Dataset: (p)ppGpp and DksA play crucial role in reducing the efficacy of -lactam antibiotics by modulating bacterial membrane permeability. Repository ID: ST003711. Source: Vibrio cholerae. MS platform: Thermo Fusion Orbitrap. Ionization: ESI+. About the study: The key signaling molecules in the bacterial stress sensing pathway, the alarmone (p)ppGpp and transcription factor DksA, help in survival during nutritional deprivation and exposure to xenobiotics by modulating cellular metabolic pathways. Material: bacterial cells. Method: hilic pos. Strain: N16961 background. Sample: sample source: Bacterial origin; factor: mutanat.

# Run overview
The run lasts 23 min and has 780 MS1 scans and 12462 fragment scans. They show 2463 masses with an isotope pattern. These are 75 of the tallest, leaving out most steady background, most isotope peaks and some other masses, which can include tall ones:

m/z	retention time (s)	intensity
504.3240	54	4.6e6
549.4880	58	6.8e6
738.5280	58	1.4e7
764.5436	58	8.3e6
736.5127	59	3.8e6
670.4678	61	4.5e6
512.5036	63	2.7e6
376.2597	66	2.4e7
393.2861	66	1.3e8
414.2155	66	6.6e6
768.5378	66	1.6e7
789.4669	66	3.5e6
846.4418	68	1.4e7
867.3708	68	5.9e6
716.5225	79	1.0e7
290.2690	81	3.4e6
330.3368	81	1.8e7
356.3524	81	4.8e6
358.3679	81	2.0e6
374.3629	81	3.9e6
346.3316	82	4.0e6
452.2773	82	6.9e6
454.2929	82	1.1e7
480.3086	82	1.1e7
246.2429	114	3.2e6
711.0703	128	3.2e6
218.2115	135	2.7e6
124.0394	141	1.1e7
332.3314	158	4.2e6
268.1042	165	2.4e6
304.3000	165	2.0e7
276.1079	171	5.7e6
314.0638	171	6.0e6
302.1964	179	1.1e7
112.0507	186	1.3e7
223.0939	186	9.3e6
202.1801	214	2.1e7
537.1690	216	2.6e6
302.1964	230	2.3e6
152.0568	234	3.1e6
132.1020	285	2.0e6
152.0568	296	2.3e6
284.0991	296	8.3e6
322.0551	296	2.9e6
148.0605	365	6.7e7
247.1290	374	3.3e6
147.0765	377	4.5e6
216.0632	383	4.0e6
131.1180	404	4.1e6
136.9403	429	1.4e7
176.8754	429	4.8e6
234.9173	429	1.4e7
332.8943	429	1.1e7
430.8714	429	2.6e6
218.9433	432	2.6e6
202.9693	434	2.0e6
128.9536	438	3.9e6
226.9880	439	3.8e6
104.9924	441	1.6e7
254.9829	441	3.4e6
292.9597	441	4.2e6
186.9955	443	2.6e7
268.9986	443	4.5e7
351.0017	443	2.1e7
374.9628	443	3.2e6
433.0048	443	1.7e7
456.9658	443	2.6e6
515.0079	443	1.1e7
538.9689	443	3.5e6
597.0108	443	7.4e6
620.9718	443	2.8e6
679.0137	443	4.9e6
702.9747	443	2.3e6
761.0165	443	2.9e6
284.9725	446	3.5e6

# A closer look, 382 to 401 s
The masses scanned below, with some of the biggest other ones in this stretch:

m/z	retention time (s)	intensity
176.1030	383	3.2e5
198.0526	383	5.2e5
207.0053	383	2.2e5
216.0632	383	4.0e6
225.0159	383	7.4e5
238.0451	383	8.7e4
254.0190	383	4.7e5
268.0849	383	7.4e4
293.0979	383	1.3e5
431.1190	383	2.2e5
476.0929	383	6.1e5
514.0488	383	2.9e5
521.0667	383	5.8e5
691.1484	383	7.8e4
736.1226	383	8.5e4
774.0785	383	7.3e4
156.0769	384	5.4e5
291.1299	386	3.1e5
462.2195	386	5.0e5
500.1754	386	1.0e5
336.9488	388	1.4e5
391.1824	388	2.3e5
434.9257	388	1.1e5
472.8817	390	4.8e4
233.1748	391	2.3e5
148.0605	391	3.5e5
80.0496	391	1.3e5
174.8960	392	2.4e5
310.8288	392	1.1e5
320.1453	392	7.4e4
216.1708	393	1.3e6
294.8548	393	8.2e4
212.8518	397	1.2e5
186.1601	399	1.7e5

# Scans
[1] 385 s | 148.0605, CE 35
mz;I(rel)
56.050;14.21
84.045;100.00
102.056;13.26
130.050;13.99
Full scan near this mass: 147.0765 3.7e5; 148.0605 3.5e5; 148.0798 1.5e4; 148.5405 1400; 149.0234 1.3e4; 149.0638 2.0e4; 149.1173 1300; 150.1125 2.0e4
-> C5H9NO4, seen as [M+H]+; assigned to glutamic acid, NC(CCC(=O)O)C(=O)O. Estimated probability 0.94. Likely class: Carboxylic acids and derivatives.
Structure candidates for C5H9NO4 [M+H]+, most likely first: glutamic acid, NC(CCC(=O)O)C(=O)O 94%; other 6%
Annotated peaks: m/z 56.050 C3H6N+ (loss of C2H4O4); m/z 84.045 C4H6NO+ (loss of CH2O2 + H2O); m/z 102.056 C4H8NO2+ (loss of CH2O2); m/z 130.050 C5H8NO3+ (loss of H2O)

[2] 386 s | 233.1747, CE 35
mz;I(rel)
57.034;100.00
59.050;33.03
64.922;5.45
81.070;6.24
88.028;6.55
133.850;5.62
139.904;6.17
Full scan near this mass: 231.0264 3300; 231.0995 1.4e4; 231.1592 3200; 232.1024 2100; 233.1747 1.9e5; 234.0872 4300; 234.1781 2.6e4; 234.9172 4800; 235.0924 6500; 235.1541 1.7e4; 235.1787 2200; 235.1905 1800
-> Composition C12H25O4+; not identified further. Estimated probability 0.98.
Structure candidates, most likely first: C=CCOCC(C)OCC(C)OCC(C)O as [M+H]+ 5%; Tetrapropylene glycol, CC(O)COC(C)COC(C)COC(C)CO as [M+H-H2O]+ 5%; other 90%
Annotated peaks: m/z 57.034 C3H5O+; m/z 59.050 C3H7O+; m/z 81.070 C6H9+

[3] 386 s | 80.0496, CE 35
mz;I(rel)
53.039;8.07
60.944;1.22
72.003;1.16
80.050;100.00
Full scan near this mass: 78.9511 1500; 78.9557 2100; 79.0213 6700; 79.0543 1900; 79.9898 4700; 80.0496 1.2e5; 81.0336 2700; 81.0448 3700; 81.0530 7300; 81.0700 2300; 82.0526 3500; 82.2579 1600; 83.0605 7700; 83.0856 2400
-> Composition C5H6N+; not identified further. Estimated probability 1.00.
Annotated peaks: m/z 53.039 C4H5+ (loss of HCN); m/z 80.050 C5H6N+ (precursor)

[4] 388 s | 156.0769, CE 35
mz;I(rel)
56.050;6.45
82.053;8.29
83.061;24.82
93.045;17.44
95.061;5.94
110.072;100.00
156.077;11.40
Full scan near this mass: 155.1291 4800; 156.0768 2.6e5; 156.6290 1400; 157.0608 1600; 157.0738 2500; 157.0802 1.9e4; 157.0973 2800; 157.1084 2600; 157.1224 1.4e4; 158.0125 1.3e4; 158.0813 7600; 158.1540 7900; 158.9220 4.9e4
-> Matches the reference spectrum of histidine. Formula C6H9N3O2, ion [M+H]+, structure c1ncc(CC(N)C(=O)O)[nH]1. Compound class: Organic acids and derivatives > Carboxylic acids and derivatives.
Annotated peaks: m/z 56.050 C3H6N+; m/z 83.061 C4H7N2+ (piece *Cc1cnc[nH]1); m/z 93.045 C5H5N2+ (loss of CH5NO2); m/z 95.061 C5H7N2+ (loss of CH3NO2); m/z 110.072 C5H8N3+ histidine immonium; m/z 156.077 C6H10N3O2+ (precursor)

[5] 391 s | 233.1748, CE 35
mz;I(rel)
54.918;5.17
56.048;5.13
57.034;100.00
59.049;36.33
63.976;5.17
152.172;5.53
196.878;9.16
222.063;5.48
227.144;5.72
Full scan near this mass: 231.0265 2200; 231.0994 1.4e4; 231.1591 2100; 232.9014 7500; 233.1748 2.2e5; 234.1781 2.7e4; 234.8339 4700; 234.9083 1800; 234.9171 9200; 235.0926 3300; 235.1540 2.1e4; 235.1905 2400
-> Composition C12H25O4+; not identified further. This scan alone may not settle the call. Estimated probability 0.96.
Annotated peaks: m/z 57.034 C3H5O+; m/z 59.049 C3H7O+

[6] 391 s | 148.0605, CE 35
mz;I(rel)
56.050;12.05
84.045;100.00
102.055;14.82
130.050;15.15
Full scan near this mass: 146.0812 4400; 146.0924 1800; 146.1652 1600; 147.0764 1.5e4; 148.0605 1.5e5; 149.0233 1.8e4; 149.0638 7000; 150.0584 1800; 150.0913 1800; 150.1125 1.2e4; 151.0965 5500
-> C5H9NO4, seen as [M+H]+; assigned to glutamic acid, NC(CCC(=O)O)C(=O)O. Estimated probability 0.93. Likely class: Carboxylic acids and derivatives.
Structure candidates for C5H9NO4 [M+H]+, most likely first: glutamic acid, NC(CCC(=O)O)C(=O)O 93%; other 7%
Annotated peaks: m/z 56.050 C3H6N+ (loss of C2H4O4); m/z 84.045 C4H6NO+ (loss of CH2O2 + H2O); m/z 102.055 C4H8NO2+ (loss of CH2O2); m/z 130.050 C5H8NO3+ (loss of H2O)

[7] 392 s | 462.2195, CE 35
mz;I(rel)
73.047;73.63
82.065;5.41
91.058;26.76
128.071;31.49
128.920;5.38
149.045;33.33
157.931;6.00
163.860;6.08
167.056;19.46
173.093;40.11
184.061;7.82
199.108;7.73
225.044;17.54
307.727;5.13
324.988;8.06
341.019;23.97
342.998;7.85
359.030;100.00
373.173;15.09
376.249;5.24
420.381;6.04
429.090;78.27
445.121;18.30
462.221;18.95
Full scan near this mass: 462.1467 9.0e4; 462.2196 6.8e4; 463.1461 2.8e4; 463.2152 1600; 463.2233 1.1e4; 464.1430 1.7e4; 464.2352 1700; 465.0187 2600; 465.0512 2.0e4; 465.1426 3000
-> Likely siloxane background ion. Estimated probability 0.95. The spectrum may be mixed.

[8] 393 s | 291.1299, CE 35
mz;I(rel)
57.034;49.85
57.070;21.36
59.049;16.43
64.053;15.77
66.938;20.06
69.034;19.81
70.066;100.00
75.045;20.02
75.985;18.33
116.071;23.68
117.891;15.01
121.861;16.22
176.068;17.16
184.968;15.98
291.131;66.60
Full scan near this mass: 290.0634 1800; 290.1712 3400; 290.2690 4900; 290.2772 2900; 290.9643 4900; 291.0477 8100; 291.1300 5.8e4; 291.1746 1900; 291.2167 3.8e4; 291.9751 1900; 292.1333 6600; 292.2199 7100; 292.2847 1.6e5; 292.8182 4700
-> [M+H]+ of C10H18N4O6; a weak lead is Argininosuccinic acid, N=C(NCCCC(N)C(=O)O)NC(CC(=O)O)C(=O)O or something close to it. Estimated probability 0.58. Likely class: Carboxylic acids and derivatives. This scan alone may not settle the call.
Structure candidates for C10H18N4O6 [M+H]+, most likely first: Argininosuccinic acid, N=C(NCCCC(N)C(=O)O)NC(CC(=O)O)C(=O)O 37%; other 63%
Annotated peaks: m/z 57.034 C3H5O+; m/z 57.070 C4H9+; m/z 59.049 C3H7O+; m/z 69.034 C4H5O+; m/z 70.066 C4H8N+; m/z 75.045 C3H7O2+; m/z 116.071 C5H10NO2+; m/z 176.068 C5H10N3O4+; m/z 291.131 C10H19N4O6+ (precursor)

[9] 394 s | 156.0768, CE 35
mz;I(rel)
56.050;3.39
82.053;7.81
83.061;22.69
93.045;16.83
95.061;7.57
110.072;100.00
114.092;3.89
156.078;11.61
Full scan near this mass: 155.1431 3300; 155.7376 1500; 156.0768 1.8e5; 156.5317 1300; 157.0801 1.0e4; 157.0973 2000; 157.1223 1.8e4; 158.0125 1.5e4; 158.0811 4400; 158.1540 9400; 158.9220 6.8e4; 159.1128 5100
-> C6H9N3O2, seen as [M+H]+. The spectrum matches histidine, NC(Cc1cnc[nH]1)C(=O)O (MSI level 2). A positional isomer or stereoisomer could give the same spectrum. (Carboxylic acids and derivatives).
Annotated peaks: m/z 56.050 C3H6N+; m/z 83.061 C4H7N2+ (piece *Cc1cnc[nH]1); m/z 93.045 C5H5N2+ (loss of CH5NO2); m/z 95.061 C5H7N2+ (loss of CH3NO2); m/z 110.072 C5H8N3+ histidine immonium; m/z 156.078 C6H10N3O2+ (precursor)

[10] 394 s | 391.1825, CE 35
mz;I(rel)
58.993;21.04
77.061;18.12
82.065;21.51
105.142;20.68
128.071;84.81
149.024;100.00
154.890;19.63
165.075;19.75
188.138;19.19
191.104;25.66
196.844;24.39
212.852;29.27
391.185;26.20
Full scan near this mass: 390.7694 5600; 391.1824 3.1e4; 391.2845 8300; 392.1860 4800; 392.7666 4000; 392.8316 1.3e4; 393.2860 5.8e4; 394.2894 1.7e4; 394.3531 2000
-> Best ion formula, uncertain: C15H27N4O8+. Estimated probability 0.74.
Structure candidates for C15H26N4O8 [M+H]+, most likely first: alanyl-gamma-glutamyl-meso-diaminopimelic acid, CC(N)C(=O)NC(CCC(=O)NC(CCCC(N)C(=O)O)C(=O)O)C(=O)O 43%; CC(N)C(=O)NC(CCC(=O)O)C(=O)NC(CCCC(N)C(=O)O)C(=O)O 6%; other 51%
Annotated peaks: m/z 82.065 C5H8N+; m/z 128.071 C6H10NO2+; m/z 149.024 C8H5O3+; m/z 191.104 C7H15N2O4+; m/z 391.185 C15H27N4O8+ (precursor)

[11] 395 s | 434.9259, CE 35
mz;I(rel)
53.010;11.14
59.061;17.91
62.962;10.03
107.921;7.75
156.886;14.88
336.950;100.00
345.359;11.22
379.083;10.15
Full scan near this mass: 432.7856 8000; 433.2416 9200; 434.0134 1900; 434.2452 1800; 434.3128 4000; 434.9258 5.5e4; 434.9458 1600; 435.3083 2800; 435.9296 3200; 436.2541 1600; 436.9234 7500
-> Likely inorganic or metal-containing ion. Estimated probability 0.80.

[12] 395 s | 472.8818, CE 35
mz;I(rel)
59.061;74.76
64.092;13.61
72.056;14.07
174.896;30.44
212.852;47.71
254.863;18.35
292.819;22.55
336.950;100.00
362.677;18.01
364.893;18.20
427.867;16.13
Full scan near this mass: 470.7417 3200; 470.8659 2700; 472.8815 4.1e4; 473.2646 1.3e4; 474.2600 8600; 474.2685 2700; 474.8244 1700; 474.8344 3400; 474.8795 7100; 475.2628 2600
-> Likely inorganic or metal-containing ion. Estimated probability 0.80.

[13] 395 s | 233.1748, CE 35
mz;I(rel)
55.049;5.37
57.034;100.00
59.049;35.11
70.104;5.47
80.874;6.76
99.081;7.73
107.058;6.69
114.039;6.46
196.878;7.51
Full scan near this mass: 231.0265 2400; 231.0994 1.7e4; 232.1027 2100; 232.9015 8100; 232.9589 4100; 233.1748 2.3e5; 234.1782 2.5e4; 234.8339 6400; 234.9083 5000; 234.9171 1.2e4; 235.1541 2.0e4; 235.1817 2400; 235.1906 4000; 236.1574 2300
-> Composition C12H25O4+; not identified further. Estimated probability 0.99.
Structure candidates, most likely first: C=CCOCC(C)OCC(C)OCC(C)O as [M+H]+ 15%; Tetrapropylene glycol, CC(O)COC(C)COC(C)COC(C)CO as [M+H-H2O]+ 5%; other 80%
Annotated peaks: m/z 57.034 C3H5O+; m/z 59.049 C3H7O+; m/z 99.081 C6H11O+

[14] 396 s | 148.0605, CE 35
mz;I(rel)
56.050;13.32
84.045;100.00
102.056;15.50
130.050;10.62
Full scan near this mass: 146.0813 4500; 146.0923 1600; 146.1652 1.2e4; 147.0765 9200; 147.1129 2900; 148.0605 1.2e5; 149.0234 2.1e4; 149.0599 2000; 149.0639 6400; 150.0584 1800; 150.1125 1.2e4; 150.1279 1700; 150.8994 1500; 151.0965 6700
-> C5H9NO4, seen as [M+H]+; assigned to glutamic acid, NC(CCC(=O)O)C(=O)O. Estimated probability 0.93. Likely class: Carboxylic acids and derivatives.
Structure candidates for C5H9NO4 [M+H]+, most likely first: glutamic acid, NC(CCC(=O)O)C(=O)O 93%; other 7%
Annotated peaks: m/z 56.050 C3H6N+ (loss of C2H4O4); m/z 84.045 C4H6NO+ (loss of CH2O2 + H2O); m/z 102.056 C4H8NO2+ (loss of CH2O2); m/z 130.050 C5H8NO3+ (loss of H2O)

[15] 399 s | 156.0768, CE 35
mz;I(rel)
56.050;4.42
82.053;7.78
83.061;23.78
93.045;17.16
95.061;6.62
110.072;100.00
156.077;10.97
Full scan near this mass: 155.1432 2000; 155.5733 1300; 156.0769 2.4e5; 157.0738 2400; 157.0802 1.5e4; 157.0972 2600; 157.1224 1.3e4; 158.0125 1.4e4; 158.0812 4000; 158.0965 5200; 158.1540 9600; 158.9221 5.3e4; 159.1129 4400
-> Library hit: histidine; C6H9N3O2; [M+H]+; NC(Cc1cnc[nH]1)C(=O)O. Class: Carboxylic acids and derivatives.
Annotated peaks: m/z 56.050 C3H6N+; m/z 83.061 C4H7N2+ (piece *Cc1cnc[nH]1); m/z 93.045 C5H5N2+ (loss of CH5NO2); m/z 95.061 C5H7N2+ (loss of CH3NO2); m/z 110.072 C5H8N3+ histidine immonium; m/z 156.077 C6H10N3O2+ (precursor)

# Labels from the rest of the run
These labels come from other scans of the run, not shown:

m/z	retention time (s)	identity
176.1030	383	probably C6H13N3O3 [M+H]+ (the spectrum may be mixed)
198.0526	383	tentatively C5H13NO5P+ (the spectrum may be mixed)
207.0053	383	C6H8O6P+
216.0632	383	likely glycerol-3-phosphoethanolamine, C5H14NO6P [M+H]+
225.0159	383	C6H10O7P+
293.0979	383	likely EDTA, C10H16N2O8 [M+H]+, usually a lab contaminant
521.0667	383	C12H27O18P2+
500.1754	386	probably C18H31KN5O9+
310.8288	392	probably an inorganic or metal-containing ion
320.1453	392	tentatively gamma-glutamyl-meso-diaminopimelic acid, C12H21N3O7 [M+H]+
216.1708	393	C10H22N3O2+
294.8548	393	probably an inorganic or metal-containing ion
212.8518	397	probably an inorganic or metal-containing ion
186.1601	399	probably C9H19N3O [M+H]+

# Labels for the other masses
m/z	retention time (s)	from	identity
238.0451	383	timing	probably [M+Na]+ of the molecule that gives 216.0632 (likely glycerol-3-phosphoethanolamine)
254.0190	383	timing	probably [M+K]+ of the molecule that gives 216.0632 (likely glycerol-3-phosphoethanolamine)
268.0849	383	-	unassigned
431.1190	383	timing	probably [2M+H]+ of the molecule that gives 216.0632 (likely glycerol-3-phosphoethanolamine)
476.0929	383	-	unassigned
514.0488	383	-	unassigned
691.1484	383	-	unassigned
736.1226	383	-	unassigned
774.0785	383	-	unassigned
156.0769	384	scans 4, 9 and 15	putatively histidine, C6H9N3O2 [M+H]+
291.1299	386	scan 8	tentatively Argininosuccinic acid or an isomer, C10H18N4O6 [M+H]+
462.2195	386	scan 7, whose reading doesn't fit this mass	unassigned
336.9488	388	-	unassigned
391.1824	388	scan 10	tentatively C15H27N4O8+
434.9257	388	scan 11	probably an inorganic or metal-containing ion
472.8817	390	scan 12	probably an inorganic or metal-containing ion
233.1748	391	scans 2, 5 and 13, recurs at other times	C12H25O4+ (perhaps background, or a peak's tail)
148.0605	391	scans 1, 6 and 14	glutamic acid, C5H9NO4 [M+H]+
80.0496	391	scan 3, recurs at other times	C5H6N+ (perhaps background, or a peak's tail)
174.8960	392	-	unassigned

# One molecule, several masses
- At 383 s, 4 masses probably come from one molecule, likely glycerol-3-phosphoethanolamine (C5H14NO6P): 216.0632 [M+H]+, 238.0451 [M+Na]+, 254.0190 [M+K]+ and 431.1190 [2M+H]+.